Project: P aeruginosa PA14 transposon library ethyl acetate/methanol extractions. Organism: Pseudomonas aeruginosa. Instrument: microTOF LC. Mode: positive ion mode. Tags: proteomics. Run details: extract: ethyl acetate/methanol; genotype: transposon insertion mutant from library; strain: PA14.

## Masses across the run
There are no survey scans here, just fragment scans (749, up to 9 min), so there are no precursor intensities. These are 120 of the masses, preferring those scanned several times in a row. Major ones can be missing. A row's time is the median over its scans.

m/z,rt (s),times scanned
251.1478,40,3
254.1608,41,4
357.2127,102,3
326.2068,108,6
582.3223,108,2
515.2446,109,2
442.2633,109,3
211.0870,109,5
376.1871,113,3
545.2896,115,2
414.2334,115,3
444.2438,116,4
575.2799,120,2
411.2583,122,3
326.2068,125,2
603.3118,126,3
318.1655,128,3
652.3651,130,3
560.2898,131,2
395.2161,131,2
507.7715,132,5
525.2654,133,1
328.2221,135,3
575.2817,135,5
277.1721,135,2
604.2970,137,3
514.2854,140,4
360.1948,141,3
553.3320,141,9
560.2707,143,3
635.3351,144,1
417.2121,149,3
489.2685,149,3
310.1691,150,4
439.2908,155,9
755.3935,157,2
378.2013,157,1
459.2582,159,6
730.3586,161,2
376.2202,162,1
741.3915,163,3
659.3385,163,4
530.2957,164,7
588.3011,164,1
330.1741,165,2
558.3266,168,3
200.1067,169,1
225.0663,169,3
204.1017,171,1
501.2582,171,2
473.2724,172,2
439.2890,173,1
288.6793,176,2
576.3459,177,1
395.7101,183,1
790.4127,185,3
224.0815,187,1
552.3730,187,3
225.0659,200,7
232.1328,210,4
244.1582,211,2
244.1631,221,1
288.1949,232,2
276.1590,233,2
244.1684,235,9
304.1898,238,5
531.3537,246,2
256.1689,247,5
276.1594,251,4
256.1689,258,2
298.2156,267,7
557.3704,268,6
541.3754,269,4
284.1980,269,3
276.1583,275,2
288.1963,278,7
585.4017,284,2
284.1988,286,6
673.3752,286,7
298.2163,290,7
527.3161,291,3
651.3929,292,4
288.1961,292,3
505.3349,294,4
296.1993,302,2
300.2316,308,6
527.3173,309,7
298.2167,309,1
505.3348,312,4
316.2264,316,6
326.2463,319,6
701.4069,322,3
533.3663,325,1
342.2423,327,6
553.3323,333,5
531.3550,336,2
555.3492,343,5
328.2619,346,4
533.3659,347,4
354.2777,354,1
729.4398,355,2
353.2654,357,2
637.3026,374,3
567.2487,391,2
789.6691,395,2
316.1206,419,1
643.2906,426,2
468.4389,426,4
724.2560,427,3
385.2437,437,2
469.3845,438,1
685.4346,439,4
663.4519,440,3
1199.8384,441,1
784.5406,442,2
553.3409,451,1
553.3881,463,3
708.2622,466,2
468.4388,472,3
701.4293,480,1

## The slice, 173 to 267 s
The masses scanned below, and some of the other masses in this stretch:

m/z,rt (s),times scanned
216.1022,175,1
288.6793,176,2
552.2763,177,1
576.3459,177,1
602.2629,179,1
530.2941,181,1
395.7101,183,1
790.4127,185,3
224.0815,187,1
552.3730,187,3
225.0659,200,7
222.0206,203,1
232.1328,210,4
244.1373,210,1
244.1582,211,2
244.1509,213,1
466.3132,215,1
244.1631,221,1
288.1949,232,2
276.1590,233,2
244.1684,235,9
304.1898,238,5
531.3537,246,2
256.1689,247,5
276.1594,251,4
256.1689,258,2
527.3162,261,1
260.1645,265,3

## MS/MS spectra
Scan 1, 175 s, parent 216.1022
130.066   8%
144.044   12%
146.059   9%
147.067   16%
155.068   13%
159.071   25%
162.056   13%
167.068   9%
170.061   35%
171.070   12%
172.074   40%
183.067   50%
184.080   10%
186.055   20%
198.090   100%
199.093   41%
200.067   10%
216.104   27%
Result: C13H14NO2+; most likely C13H13NO2 as [M+H]+. No structure assigned.
Peak assignments:
m/z 216.104 C13H14NO2+ precursor
m/z 198.090 C13H12NO+ loss of H2O
m/z 186.055 C11H8NO2+ loss of C2H6
m/z 172.074 C11H10NO+ loss of C2H4O
m/z 170.061 C11H8NO+ loss of C2H6O
m/z 162.056 C9H8NO2+ loss of C4H6
m/z 146.059 C9H8NO+ loss of C4H6O
m/z 144.044 C9H6NO+ loss of C4H8O
m/z 130.066 C9H8N+ loss of C4H6O2

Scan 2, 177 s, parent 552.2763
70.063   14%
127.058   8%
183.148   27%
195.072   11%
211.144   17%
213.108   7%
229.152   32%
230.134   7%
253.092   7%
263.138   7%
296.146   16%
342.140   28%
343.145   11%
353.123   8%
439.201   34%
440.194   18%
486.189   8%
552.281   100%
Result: Tentative composition C27H39N5NaO6+. Another ion of the same compound would help confirm this.
Peak assignments:
m/z 552.281 C27H39N5NaO6+ precursor
m/z 230.134 C9H21NNaO4+

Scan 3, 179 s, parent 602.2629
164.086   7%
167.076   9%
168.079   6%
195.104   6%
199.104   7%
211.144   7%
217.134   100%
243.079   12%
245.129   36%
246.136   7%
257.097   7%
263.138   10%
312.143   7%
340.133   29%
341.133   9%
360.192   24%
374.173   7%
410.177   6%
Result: C29H40N5O7S+; most likely C29H39N5O7S as [M+H]+. No structure assigned. This scan alone may not settle the call.
Peak assignments:
m/z 217.134 C13H17N2O+
m/z 211.144 C11H19N2O2+
m/z 199.104 C4H15N4O5+
m/z 195.104 C8H19O3S+
m/z 164.086 C5H14N3OS+
Ranked candidates for C29H39N5O7S [M+H]+:
CSCCC(NC(=O)C1CCC(=O)N1)C(=O)N1CCCC1C(=O)NC(Cc1ccccc1)C(=O)N1CCCC1C(=O)O (in silico) (18%)
none of these (82%)

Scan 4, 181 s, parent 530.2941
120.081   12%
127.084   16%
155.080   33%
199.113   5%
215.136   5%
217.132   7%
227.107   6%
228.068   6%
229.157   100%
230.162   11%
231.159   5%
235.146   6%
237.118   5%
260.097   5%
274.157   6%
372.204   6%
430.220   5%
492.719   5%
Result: Tentatively CCC(C)C(NC(=O)C1CCCN1C(=O)CNC(=O)C1CCCN1C(=O)C(N)Cc1ccccc1)C(=O)O or a related isomer (C27H39N5O6, [M+H]+). This scan alone may not settle the call.
Peak assignments:
m/z 260.097 C8H14N5O5+
m/z 237.118 C7H17N4O5+
m/z 227.107 C15H15O2+
m/z 217.132 C13H17N2O+
m/z 199.113 C14H15O+
m/z 120.081 C8H10N+
Ranked candidates for C27H39N5O6 [M+H]+:
CCC(C)C(NC(=O)C1CCCN1C(=O)CNC(=O)C1CCCN1C(=O)C(N)Cc1ccccc1)C(=O)O (29%)
CC(C)CC(NC(=O)C1CCCN1C(=O)CNC(=O)C1CCCN1C(=O)C(N)Cc1ccccc1)C(=O)O (in silico) (7%)
CCC(C)C(NC(=O)C1CCCN1C(=O)C(Cc1ccccc1)NC(=O)C1CCCN1C(=O)CN)C(=O)O (3%)
none of these (61%)

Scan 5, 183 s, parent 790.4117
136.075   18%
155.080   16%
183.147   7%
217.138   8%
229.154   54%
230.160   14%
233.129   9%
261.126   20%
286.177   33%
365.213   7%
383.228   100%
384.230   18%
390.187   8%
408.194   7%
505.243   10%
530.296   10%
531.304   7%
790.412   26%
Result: [M+H]+ of C41H55N7O9; probably CCC(C)C(NC(=O)C1CCCN1C(=O)CNC(=O)C1CCCN1C(=O)C(Cc1ccccc1)NC(=O)C1CCCN1C(=O)C(N)Cc1ccc(O)cc1)C(=O)O or a near isomer.
Peak assignments:
m/z 790.412 C41H56N7O9+ precursor
m/z 233.129 C13H17N2O2+
m/z 230.160 C9H20N5O2+
m/z 229.154 C11H21N2O3+
m/z 217.138 C7H17N6O2+
m/z 136.075 C8H10NO+

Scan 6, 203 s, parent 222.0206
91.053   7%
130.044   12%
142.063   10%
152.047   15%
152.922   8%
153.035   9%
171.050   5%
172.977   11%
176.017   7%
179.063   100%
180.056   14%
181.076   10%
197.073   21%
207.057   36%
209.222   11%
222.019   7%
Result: Tentative composition C10H8NO3S+. This scan alone may not settle the call. Some main peaks are unassigned, so the spectrum may be mixed.

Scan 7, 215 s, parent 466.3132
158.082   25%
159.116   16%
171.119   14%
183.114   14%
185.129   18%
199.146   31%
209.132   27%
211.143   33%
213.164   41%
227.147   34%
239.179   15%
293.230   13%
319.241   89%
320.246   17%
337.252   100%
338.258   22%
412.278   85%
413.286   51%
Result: [M+H]+ of C26H43NO6, probably glycocholic acid, CC(CCC(=O)NCC(=O)O)C1CCC2C3C(O)CC4CC(O)CCC4(C)C3CC(O)C12C.
Peak assignments:
m/z 413.286 C23H41O6+ loss of C3H3N
m/z 337.252 C24H33O+
m/z 319.241 C24H31+
m/z 293.230 C15H33O5+
m/z 239.179 C18H23+
m/z 213.164 C16H21+
m/z 209.132 C16H17+
m/z 199.146 C15H19+
m/z 159.116 C12H15+
m/z 158.082 C7H12NO3+
Ranked candidates for C26H43NO6 [M+H]+:
glycocholic acid, CC(CCC(=O)NCC(=O)O)C1CCC2C3C(O)CC4CC(O)CCC4(C)C3CC(O)C12C (85%)
none of these (15%)

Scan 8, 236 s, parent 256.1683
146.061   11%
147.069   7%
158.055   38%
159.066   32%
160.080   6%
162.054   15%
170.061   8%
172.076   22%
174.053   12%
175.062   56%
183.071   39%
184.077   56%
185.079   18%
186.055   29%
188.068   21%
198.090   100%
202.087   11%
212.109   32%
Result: Tentative composition C17H22NO+. This scan alone may not settle the call.
Peak assignments:
m/z 212.109 C14H14NO+ loss of C3H8
m/z 198.090 C13H12NO+ loss of C4H10
m/z 184.077 C12H10NO+ loss of C5H12
m/z 172.076 C11H10NO+ loss of C6H12
m/z 170.061 C11H8NO+ loss of C6H14
m/z 146.061 C9H8NO+

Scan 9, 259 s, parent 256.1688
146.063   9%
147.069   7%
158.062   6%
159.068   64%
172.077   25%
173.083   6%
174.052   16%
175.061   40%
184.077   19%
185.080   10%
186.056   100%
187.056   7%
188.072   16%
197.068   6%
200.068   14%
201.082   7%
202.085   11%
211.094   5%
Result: Ion formula C17H22NO+; adduct and structure open. May be an in-source fragment. Some main peaks are unassigned, so the spectrum may be mixed.

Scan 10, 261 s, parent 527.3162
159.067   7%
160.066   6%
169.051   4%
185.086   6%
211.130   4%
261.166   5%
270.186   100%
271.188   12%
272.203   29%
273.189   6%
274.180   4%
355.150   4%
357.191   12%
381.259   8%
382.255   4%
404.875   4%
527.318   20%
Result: Tentative composition C26H48NaO9+. This scan alone may not settle the call. Some main peaks are unassigned, so the spectrum may be mixed.

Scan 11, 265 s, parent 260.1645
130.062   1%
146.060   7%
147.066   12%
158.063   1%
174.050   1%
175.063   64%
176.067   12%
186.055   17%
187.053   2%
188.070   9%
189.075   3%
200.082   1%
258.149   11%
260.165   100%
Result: C16H22NO2+; most likely C16H21NO2 as [M+H]+. No structure assigned.
Peak assignments:
m/z 260.165 C16H22NO2+ precursor
m/z 188.070 C11H10NO2+ loss of C5H12
m/z 146.060 C9H8NO+
Ranked candidates for C16H21NO2 [M+H]+:
2-heptyl-3-hydroxy-4(1H)-Quinolone, CCCCCCCc1nc2ccccc2c(O)c1O (39%)
none of these (61%)

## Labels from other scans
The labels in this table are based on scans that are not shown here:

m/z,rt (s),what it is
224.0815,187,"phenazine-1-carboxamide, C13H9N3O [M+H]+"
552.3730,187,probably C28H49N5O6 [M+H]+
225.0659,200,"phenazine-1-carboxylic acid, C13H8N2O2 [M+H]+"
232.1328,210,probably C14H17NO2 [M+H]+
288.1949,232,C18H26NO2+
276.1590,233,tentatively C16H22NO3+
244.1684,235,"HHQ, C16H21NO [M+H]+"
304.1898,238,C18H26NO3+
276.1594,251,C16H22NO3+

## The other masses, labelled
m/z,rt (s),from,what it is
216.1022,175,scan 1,probably C13H13NO2 [M+H]+
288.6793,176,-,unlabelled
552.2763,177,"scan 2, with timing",probably [M+Na]+ of the molecule that gives 530.2941 (C27H39N5O6)
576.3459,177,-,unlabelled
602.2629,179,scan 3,probably C29H39N5O7S [M+H]+
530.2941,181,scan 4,"tentatively CCC(C)C(NC(=O)C1CCCN1C(=O)CNC(=O)C1CCCN1C(=O)C(N)Cc1ccccc1)C(=O)O or an isomer, C27H39N5O6 [M+H]+"
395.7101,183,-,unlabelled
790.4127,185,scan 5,"likely CCC(C)C(NC(=O)C1CCCN1C(=O)CNC(=O)C1CCCN1C(=O)C(Cc1ccccc1)NC(=O)C1CCCN1C(=O)C(N)Cc1ccc(O)cc1)C(=O)O or an isomer, C41H55N7O9 [M+H]+"
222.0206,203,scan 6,tentatively C10H8NO3S+ (the spectrum may be mixed)
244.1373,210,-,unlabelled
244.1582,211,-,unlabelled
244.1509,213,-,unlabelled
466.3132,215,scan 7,"likely glycocholic acid, C26H43NO6 [M+H]+"
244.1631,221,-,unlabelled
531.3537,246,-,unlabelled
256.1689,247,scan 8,tentatively C17H22NO+
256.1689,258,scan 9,probably C17H22NO+ (the spectrum may be mixed)
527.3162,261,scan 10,tentatively C26H48NaO9+ (the spectrum may be mixed)
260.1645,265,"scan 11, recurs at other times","probably C16H21NO2 [M+H]+ (perhaps background, or a peak's tail)"

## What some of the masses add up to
- At 181 s, 2 masses probably come from one molecule, tentatively CCC(C)C(NC(=O)C1CCCN1C(=O)CNC(=O)C1CCCN1C(=O)C(N)Cc1ccccc1)C(=O)O or an isomer (C27H39N5O6): 530.2941 [M+H]+ and 552.2763 [M+Na]+.